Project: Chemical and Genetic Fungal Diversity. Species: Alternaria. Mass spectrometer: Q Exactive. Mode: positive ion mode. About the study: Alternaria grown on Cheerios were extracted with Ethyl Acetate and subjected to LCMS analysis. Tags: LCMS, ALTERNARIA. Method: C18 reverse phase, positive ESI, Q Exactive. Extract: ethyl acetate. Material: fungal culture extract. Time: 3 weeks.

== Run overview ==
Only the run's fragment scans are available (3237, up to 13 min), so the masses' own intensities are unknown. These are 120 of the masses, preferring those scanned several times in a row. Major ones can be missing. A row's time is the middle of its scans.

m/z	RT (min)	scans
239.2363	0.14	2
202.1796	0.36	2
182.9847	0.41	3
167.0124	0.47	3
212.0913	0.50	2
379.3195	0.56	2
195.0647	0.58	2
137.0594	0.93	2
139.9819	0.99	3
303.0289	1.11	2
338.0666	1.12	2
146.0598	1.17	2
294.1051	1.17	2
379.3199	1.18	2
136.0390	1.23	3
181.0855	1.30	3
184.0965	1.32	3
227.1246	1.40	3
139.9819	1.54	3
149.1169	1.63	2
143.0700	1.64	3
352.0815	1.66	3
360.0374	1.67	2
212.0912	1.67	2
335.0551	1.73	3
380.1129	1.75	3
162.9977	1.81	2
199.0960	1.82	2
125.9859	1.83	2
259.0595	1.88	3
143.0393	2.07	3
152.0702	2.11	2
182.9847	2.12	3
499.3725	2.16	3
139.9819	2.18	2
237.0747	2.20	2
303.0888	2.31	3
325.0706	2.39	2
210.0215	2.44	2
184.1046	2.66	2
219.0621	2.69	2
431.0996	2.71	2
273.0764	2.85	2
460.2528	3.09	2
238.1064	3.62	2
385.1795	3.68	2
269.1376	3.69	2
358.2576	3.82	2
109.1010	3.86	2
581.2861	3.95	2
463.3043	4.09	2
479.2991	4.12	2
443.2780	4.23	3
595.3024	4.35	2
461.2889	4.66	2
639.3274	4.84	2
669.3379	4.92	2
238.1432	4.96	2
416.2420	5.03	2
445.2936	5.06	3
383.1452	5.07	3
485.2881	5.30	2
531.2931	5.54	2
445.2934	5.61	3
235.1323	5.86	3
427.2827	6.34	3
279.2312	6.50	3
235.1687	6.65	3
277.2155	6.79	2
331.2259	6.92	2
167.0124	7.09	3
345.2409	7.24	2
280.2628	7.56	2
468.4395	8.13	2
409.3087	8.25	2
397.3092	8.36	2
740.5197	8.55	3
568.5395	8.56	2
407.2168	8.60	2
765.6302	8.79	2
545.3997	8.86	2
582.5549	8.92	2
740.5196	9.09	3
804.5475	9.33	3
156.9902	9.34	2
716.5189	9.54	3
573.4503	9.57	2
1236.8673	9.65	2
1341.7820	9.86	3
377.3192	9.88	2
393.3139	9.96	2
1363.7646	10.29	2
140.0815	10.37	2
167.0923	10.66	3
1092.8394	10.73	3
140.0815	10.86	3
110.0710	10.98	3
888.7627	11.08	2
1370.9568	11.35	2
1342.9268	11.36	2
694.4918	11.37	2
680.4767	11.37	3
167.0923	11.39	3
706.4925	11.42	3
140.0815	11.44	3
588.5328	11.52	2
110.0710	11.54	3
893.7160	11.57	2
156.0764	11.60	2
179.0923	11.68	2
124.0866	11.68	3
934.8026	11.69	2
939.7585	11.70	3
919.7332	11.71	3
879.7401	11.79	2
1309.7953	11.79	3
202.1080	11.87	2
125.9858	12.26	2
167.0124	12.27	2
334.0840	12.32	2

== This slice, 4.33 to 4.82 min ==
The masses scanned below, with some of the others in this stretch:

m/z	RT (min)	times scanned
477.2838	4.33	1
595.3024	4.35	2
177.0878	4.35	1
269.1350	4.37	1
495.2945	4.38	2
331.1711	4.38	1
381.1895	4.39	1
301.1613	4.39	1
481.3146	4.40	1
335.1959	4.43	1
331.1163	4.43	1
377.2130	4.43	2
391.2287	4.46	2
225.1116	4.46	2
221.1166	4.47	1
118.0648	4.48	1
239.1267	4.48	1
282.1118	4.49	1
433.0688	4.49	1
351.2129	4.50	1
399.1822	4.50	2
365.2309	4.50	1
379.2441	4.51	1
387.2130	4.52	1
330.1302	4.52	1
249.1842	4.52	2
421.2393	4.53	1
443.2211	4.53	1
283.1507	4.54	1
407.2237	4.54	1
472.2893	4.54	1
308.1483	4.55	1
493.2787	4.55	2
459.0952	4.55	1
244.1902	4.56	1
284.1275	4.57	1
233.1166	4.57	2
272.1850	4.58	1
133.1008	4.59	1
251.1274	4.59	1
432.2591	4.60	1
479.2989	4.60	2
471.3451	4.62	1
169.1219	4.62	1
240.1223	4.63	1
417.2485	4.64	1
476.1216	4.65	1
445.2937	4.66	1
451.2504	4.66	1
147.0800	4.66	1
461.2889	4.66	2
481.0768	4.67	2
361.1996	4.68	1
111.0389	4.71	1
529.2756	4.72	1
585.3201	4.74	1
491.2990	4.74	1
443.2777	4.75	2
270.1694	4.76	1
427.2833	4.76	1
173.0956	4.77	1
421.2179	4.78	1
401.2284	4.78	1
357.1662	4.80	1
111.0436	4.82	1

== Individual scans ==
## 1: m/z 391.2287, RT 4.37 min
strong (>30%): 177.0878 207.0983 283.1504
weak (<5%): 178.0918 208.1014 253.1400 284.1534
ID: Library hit: Hexa(methoxymethyl)melamine; C15H30N6O6; [M+H]+; C(OC)N(COC)c1nc(N(COC)COC)nc(N(COC)COC)n1. Compound class: Organonitrogen compounds.
Annotated peaks:
- 207.0983 C8H11N6O+
- 177.0878 C7H9N6+

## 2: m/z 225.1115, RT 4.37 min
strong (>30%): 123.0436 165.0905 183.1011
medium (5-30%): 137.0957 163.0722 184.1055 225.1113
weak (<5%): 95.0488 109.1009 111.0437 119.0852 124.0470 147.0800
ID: Ion C12H17O4+, likely [M+H]+ of C12H16O4; structure open. Estimated probability 0.95.
Annotated peaks:
- 225.1113 precursor
- 183.1011 C10H15O3+ loss of C2H2O
- 165.0905 C10H13O2+ loss of C2H4O2
- 137.0957 C9H13O+ loss of C3H4O3
- 123.0436 C7H7O2+
- 119.0852 C9H11+

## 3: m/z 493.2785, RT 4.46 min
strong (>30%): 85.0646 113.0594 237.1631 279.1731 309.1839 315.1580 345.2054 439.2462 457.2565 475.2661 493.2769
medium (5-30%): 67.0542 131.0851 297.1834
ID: Ion C27H41O8+, likely [M+H]+ of C27H40O8; structure open. Estimated probability 0.84. Likely class: Steroids and steroid derivatives.
Annotated peaks:
- 493.2769 precursor
- 457.2565 C27H37O6+ loss of 2 H2O
- 439.2462 C27H35O5+ loss of 3 H2O
- 345.2054 C21H29O4+
- 315.1580 C19H23O4+
- 297.1834 C20H25O2+
- 237.1631 C18H21+
- 131.0851 C10H11+
- 113.0594 C6H9O2+
- 85.0646 C5H9O+
- 67.0542 C5H7+

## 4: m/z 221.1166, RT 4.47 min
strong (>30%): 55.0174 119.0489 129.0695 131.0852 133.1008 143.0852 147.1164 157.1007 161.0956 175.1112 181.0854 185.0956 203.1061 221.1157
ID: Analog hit: a known compound | C=C1C(=O)OC2C1CCC(C)C(CCC(=O)O)C2(C)O | [M+H-2H2O]+ | delta -26.0157 | -C2H2. That gives C13H17O3+. The scaffold is a hypothesis.
Annotated peaks:
- 221.1157 precursor
- 203.1061 C13H15O2+ loss of H2O
- 185.0956 C13H13O+ loss of 2 H2O
- 175.1112 C12H15O+ loss of CH2O2
- 161.0956 C11H13O+ loss of C2H4O2
- 157.1007 C12H13+ loss of CH2O2 + H2O
- 147.1164 C11H15+ loss of C2H2O3
- 143.0852 C11H11+ loss of C2H6O3
- 133.1008 C10H13+ loss of C3H4O3
- 131.0852 C10H11+ loss of C3H6O3
- 129.0695 C10H9+ loss of C3H8O3
- 119.0489 C8H7O+
- 55.0174 C3H3O+

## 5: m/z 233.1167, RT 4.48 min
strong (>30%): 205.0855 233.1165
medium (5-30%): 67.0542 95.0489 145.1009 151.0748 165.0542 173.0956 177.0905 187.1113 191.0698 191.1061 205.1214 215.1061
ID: The ion is C14H17O3+. Possibly formed in the source. Estimated probability 1.00.
Annotated peaks:
- 233.1165 precursor
- 215.1061 C14H15O2+ loss of H2O
- 205.1214 C13H17O2+ loss of CO
- 205.0855 C12H13O3+ loss of C2H4
- 191.1061 C12H15O2+ loss of C2H2O
- 191.0698 C11H11O3+ loss of C3H6
- 187.1113 C13H15O+ loss of CH2O2
- 177.0905 C11H13O2+ loss of C3H4O
- 173.0956 C12H13O+ loss of C2H4O2
- 165.0542 C9H9O3+ loss of C5H8
- 151.0748 C9H11O2+ loss of C5H6O
- 145.1009 C11H13+ loss of C3H4O3
- 95.0489 C6H7O+
- 67.0542 C5H7+

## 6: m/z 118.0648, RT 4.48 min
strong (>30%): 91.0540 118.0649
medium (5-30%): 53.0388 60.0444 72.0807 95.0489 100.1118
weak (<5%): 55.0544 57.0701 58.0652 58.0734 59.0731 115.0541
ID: The ion is C8H8N+. Estimated probability 1.00.
Annotated peaks:
- 118.0649 precursor
- 91.0540 C7H7+ loss of HCN
- 53.0388 C4H5+ loss of C4H3N

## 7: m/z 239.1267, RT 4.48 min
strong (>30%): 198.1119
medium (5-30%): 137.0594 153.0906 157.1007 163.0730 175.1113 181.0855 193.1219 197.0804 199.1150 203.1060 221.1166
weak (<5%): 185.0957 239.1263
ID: Ion C13H19O4+, likely [M+H]+ of C13H18O4; structure open. Much of the strong signal is not assigned to this ion.

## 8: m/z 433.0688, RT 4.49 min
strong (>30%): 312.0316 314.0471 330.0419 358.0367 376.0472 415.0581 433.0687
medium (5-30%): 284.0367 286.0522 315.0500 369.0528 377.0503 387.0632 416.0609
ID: Probably not a sample metabolite as such: iron adduct ion, FeC18H21N2O7+. Estimated probability 0.57.

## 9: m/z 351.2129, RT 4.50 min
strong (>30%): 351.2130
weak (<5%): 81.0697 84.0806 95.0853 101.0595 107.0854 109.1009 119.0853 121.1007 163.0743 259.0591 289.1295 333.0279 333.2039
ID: Fragments with one fitting formula: 121.1007 C9H13+, 119.0853 C9H11+, 109.1009 C8H13+, 107.0854 C8H11+, 101.0595 C5H9O2+, 95.0853 C7H11+, 84.0806 C5H10N+, 81.0697 C6H9+. Formula: undetermined. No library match.

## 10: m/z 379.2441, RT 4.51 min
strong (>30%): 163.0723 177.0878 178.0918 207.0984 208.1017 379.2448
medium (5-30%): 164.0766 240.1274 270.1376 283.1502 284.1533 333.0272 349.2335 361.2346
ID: Tentative composition C20H36NaO5+. This scan alone may not settle the call.

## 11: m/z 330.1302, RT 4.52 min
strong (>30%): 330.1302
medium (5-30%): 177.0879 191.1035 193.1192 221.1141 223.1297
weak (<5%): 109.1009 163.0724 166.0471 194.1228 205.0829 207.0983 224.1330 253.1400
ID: The ion is C16H21NNaO5+. Another ion of the same compound would help confirm this. Estimated probability 0.96.
Annotated peaks:
- 330.1302 precursor
- 221.1141 C11H18NaO3+
- 207.0983 C10H16NaO3+
- 205.0829 C10H14NaO3+
- 193.1192 C10H18NaO2+
- 191.1035 C10H16NaO2+
- 177.0879 C9H14NaO2+
- 166.0471 C6H9NNaO3+
- 163.0724 C8H12NaO2+
- 109.1009 C8H13+

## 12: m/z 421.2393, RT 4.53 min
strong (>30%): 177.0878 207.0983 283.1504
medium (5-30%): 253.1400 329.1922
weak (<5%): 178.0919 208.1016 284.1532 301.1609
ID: [M+H]+ of C16H32N6O7, probably COCOCN(COC)c1nc(N(COC)COC)nc(N(COC)COC)n1. Estimated probability 0.76. Likely class: Organonitrogen compounds.
Annotated peaks:
- 329.1922 C13H25N6O4+ loss of C3H8O3
- 207.0983 C8H11N6O+
- 177.0878 C7H9N6+
Possible structures for C16H32N6O7 [M+H]+ (probability):
- COCOCN(COC)c1nc(N(COC)COC)nc(N(COC)COC)n1: 0.76
- other: 0.24

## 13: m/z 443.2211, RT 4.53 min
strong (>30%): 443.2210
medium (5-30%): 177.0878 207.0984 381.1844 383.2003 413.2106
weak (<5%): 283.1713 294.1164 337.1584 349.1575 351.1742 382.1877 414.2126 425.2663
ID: Comes out with scan 12, and together they fit one molecule, C16H32N6O7, as [M+H]+ there and [M+Na]+ here. Tentatively COCOCN(COC)c1nc(N(COC)COC)nc(N(COC)COC)n1 or a related isomer (C16H32N6O7, [M+Na]+). Estimated probability 0.52.
Annotated peaks:
- 443.2210 precursor
- 413.2106 C15H30N6NaO6+ loss of CH2O
- 383.2003 C14H28N6NaO5+ loss of C2H4O2
- 381.1844 C14H26N6NaO5+ loss of C2H6O2
- 351.1742 C13H24N6NaO4+ loss of C3H8O3
- 337.1584 C12H22N6NaO4+
- 294.1164 C10H17N5NaO4+
- 283.1713 C8H23N6O5+
Possible structures for C16H32N6O7 [M+Na]+ (probability):
- COCOCN(COC)c1nc(N(COC)COC)nc(N(COC)COC)n1: 0.20
- COCN(COC)c1nc(N(COC)COC)nc(N(COC)COCCO)n1 (in silico): 0.04
- other: 0.76

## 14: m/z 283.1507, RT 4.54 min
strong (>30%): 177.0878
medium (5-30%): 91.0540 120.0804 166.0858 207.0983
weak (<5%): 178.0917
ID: Fragments with one fitting formula: 120.0804 C8H10N+, 91.0540 C7H7+. Formula: undetermined. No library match.

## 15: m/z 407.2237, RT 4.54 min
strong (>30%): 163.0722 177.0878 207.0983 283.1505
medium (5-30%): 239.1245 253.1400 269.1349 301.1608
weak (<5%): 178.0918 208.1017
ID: Ion C15H31N6O7+, likely [M+H]+ of C15H30N6O7; structure open. Estimated probability 0.75.
Annotated peaks:
- 301.1608 C11H21N6O4+
- 207.0983 C8H11N6O+
- 177.0878 C7H9N6+
- 163.0722 C6H7N6+
Possible structures for C15H30N6O7 [M+H]+ (probability):
- COCOCN(COC)c1nc(N(CO)COC)nc(N(COC)COC)n1: 0.49
- other: 0.51

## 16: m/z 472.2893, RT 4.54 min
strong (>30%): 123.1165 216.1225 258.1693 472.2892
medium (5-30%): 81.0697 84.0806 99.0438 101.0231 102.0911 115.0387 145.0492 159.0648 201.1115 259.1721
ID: Tentative composition C24H42NO8+. This scan alone may not settle the call. Estimated probability 0.78.
Annotated peaks:
- 472.2892 precursor
- 258.1693 C13H24NO4+
- 216.1225 C10H18NO4+
- 201.1115 C10H17O4+
- 159.0648 C7H11O4+
- 145.0492 C6H9O4+
- 123.1165 C9H15+
- 115.0387 C5H7O3+
- 102.0911 C5H12NO+
- 101.0231 C4H5O3+
- 99.0438 C5H7O2+
- 84.0806 C5H10N+
- 81.0697 C6H9+

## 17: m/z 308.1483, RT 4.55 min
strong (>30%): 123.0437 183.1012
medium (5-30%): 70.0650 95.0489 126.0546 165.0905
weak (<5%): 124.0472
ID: The ion is C16H22NO5+. Estimated probability 0.99.
Annotated peaks:
- 183.1012 C10H15O3+
- 165.0905 C10H13O2+
- 126.0546 C6H8NO2+
- 123.0437 C7H7O2+
- 95.0489 C6H7O+
- 70.0650 C4H8N+

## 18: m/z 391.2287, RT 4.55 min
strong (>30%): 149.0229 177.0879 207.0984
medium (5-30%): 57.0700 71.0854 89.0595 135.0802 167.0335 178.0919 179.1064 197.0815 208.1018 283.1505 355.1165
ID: [M+H]+ of C15H30N6O6, probably Hexa(methoxymethyl)melamine, COCN(COC)c1nc(N(COC)COC)nc(N(COC)COC)n1. Estimated probability 0.75. Likely class: Organonitrogen compounds.
Annotated peaks:
- 207.0984 C8H11N6O+
- 197.0815 C11H9N4+
- 179.1064 C11H15O2+
- 177.0879 C7H9N6+
- 167.0335 C8H7O4+
- 149.0229 C8H5O3+
- 135.0802 C9H11O+
- 89.0595 C4H9O2+
- 71.0854 C5H11+
- 57.0700 C4H9+
Possible structures for C15H30N6O6 [M+H]+ (probability):
- Hexa(methoxymethyl)melamine, COCN(COC)c1nc(N(COC)COC)nc(N(COC)COC)n1: 0.75
- other: 0.25

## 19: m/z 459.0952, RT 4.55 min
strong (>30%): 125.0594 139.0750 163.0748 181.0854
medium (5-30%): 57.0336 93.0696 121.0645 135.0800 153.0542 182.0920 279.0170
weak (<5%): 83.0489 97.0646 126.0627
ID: Tentative formulas, best first: C20H19N4O7S+, score 0.57; C19H23O11S+, score 0.10. If right, neutral C20H18N4O7S, [M+H]+. Under C20H19N4O7S+: assigned ions: 279.0170 C10H7N4O4S+, 182.0920 C8H12N3O2+, 181.0854 C10H13O3+, 163.0748 C10H11O2+, 153.0542 C8H9O3+, 139.0750 C8H11O2+, 135.0800 C9H11O+, 125.0594 C7H9O2+, 121.0645 C8H9O+, 97.0646 C6H9O+, 93.0696 C7H9+, 83.0489 C5H7O+, 57.0336 C3H5O+. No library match.

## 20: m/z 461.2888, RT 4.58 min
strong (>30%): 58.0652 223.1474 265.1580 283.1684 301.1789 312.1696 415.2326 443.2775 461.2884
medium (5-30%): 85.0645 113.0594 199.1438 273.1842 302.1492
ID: The ion is C27H41O6+. Estimated probability 0.94. Likely class: Steroids and steroid derivatives.
Annotated peaks:
- 461.2884 precursor
- 443.2775 C27H39O5+ loss of H2O
- 301.1789 C19H25O3+
- 283.1684 C19H23O2+
- 273.1842 C18H25O2+
- 223.1474 C17H19+
- 113.0594 C6H9O2+
- 85.0645 C5H9O+

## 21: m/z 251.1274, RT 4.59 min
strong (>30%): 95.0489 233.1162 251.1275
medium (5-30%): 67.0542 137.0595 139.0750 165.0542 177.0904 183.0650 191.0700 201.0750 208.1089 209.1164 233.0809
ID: Ion C14H19O4+, likely [M+H]+ of C14H18O4; structure open. Estimated probability 0.95.
Annotated peaks:
- 251.1275 precursor
- 233.1162 C14H17O3+ loss of H2O
- 209.1164 C12H17O3+ loss of C2H2O
- 208.1089 C12H16O3+•
- 191.0700 C11H11O3+ loss of C3H8O
- 183.0650 C9H11O4+ loss of C5H8
- 177.0904 C11H13O2+ loss of C3H6O2
- 165.0542 C9H9O3+ loss of C5H10O
- 139.0750 C8H11O2+
- 137.0595 C8H9O2+
- 95.0489 C6H7O+
- 67.0542 C5H7+
Possible structures for C14H18O4 [M+H]+ (probability):
- CC=CC=CC(=O)CCC1(C)OC(O)=C(C)C1=O: 0.15
- CC=CC=CC(=O)C1CC(C)(O)C(O)=C(C)C1=O (in silico): 0.03
- other: 0.82

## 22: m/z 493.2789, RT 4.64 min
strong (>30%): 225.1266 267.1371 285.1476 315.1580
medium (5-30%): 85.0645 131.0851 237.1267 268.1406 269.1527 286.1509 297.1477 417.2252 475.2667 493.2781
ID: Ion C27H41O8+, likely [M+H]+ of C27H40O8; structure open. Estimated probability 0.92.
Annotated peaks:
- 493.2781 precursor
- 475.2667 C27H39O7+ loss of H2O
- 417.2252 C24H33O6+ loss of C3H8O2
- 315.1580 C19H23O4+
- 285.1476 C18H21O3+
- 269.1527 C18H21O2+
- 267.1371 C18H19O2+
- 237.1267 C17H17O+
- 225.1266 C16H17O+
- 131.0851 C10H11+
- 85.0645 C5H9O+

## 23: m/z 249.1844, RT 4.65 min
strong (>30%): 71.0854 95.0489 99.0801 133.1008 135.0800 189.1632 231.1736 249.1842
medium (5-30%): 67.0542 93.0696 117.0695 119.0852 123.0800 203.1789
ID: The ion is C16H25O2+. Estimated probability 1.00.
Annotated peaks:
- 249.1842 precursor
- 231.1736 C16H23O+ loss of H2O
- 203.1789 C15H23+ loss of CH2O2
- 189.1632 C14H21+ loss of C2H4O2
- 135.0800 C9H11O+
- 133.1008 C10H13+
- 123.0800 C8H11O+
- 119.0852 C9H11+
- 117.0695 C9H9+
- 99.0801 C6H11O+
- 95.0489 C6H7O+
- 93.0696 C7H9+
- 71.0854 C5H11+
- 67.0542 C5H7+

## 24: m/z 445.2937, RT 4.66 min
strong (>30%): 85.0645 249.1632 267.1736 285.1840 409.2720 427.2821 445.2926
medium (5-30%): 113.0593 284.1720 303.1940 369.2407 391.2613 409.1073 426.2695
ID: The ion is C27H41O5+. Estimated probability 1.00. Likely class: Steroids and steroid derivatives.
Annotated peaks:
- 445.2926 precursor
- 427.2821 C27H39O4+ loss of H2O
- 409.2720 C27H37O3+ loss of 2 H2O
- 391.2613 C27H35O2+ loss of 3 H2O
- 369.2407 C24H33O3+ loss of C3H8O2
- 303.1940 C19H27O3+
- 285.1840 C19H25O2+
- 267.1736 C19H23O+
- 113.0593 C6H9O2+
- 85.0645 C5H9O+

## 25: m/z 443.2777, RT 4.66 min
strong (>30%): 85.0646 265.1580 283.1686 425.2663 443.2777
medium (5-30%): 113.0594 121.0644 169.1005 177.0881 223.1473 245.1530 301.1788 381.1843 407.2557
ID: The ion is C27H39O5+. Estimated probability 1.00.
Annotated peaks:
- 443.2777 precursor
- 425.2663 C27H37O4+ loss of H2O
- 407.2557 C27H35O3+ loss of 2 H2O
- 301.1788 C19H25O3+
- 283.1686 C19H23O2+
- 265.1580 C19H21O+
- 245.1530 C16H21O2+
- 223.1473 C17H19+
- 169.1005 C13H13+
- 121.0644 C8H9O+
- 113.0594 C6H9O2+
- 85.0646 C5H9O+

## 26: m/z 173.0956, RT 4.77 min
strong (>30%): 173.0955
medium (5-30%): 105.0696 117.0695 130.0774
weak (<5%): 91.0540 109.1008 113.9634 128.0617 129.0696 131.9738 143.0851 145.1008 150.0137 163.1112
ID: The ion is C12H13O+. Estimated probability 1.00.
Annotated peaks:
- 173.0955 precursor
- 145.1008 C11H13+ loss of CO
- 143.0851 C11H11+ loss of CH2O
- 130.0774 C10H10+•
- 129.0696 C10H9+ loss of C2H4O
- 117.0695 C9H9+ loss of C3H4O
- 105.0696 C8H9+ loss of C4H4O
- 91.0540 C7H7+ loss of C5H6O

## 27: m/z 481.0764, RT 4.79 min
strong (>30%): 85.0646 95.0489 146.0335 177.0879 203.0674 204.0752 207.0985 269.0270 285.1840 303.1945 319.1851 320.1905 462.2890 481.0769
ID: Fragments with one fitting formula: 95.0489 C6H7O+, 85.0646 C5H9O+. Formula: undetermined. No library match.

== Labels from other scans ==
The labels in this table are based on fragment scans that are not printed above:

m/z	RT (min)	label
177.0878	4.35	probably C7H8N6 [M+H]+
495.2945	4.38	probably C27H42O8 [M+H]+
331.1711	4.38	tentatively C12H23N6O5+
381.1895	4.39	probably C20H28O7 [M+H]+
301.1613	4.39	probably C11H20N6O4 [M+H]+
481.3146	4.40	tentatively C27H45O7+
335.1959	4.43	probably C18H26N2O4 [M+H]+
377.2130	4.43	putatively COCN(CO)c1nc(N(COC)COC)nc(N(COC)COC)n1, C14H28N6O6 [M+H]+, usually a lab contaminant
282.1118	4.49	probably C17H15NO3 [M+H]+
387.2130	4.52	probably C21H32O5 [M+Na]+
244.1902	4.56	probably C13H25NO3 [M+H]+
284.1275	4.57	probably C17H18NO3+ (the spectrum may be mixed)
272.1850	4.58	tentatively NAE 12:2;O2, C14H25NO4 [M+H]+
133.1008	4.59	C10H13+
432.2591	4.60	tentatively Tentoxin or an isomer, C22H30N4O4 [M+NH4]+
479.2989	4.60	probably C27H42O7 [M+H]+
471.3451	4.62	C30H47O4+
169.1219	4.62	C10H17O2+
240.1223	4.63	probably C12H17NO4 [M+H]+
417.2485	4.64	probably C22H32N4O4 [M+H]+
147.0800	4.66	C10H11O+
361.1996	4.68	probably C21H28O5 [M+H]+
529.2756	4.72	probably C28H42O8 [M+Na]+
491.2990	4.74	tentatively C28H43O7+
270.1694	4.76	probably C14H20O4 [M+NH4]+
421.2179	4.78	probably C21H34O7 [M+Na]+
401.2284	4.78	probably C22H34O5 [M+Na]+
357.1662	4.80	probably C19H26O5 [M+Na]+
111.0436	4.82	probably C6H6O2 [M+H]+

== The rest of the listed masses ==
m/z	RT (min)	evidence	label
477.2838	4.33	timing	probably [M+H-H2O]+ of the molecule that gives 495.2945 (C27H42O8)
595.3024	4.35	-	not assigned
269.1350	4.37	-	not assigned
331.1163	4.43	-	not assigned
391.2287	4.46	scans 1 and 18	putatively Hexa(methoxymethyl)melamine, C15H30N6O6 [M+H]+, usually a lab contaminant
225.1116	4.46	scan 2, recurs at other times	probably C12H16O4 [M+H]+ (perhaps background, or a peak's tail)
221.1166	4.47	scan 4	C13H17O3+
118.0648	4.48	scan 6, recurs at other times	C8H8N+ (perhaps background, or a peak's tail)
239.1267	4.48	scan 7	probably C13H18O4 [M+H]+ (the spectrum may be mixed)
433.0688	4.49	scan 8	probably an iron adduct ion
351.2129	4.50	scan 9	not assigned
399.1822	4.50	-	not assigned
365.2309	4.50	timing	probably [M+H]+ of the molecule that gives 387.2130 (C21H32O5)
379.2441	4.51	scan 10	tentatively C20H36NaO5+
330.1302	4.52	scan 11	probably C16H21NNaO5+
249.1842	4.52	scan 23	C16H25O2+
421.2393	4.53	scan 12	likely COCOCN(COC)c1nc(N(COC)COC)nc(N(COC)COC)n1, C16H32N6O7 [M+H]+, usually a lab contaminant
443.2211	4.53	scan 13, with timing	probably [M+Na]+ of the molecule that gives 421.2393 (likely COCOCN(COC)c1nc(N(COC)COC)nc(N(COC)COC)n1), usually a lab contaminant
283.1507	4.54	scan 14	not assigned
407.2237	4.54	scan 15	probably C15H30N6O7 [M+H]+
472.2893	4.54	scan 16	tentatively C24H42NO8+
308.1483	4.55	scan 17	C16H22NO5+
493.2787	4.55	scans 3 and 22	probably C27H40O8 [M+H]+
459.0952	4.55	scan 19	not assigned
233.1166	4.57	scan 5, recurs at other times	C14H17O3+ (perhaps background, or a peak's tail)
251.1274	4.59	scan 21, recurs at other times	probably C14H18O4 [M+H]+ (perhaps background, or a peak's tail)
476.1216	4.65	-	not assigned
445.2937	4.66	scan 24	C27H41O5+
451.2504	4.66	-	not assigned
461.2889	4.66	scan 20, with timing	probably [M+H-H2O]+ of the molecule that gives 479.2989 (C27H42O7)
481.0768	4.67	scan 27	not assigned
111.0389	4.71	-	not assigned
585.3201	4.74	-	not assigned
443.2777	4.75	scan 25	C27H39O5+
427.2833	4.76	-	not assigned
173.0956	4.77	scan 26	C12H13O+

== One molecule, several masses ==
- At 4.38 min, 2 masses probably come from one molecule, C27H42O8: 495.2945 [M+H]+ and 477.2838 [M+H-H2O]+.
- At 4.52 min, 2 masses probably come from one molecule, C21H32O5: 387.2130 [M+Na]+ and 365.2309 [M+H]+.
- At 4.53 min, 2 masses probably come from one molecule, likely COCOCN(COC)c1nc(N(COC)COC)nc(N(COC)COC)n1 (C16H32N6O7), usually a lab contaminant: 421.2393 [M+H]+ and 443.2211 [M+Na]+.
- At 4.60 min, 2 masses probably come from one molecule, C27H42O7: 479.2989 [M+H]+ and 461.2889 [M+H-H2O]+.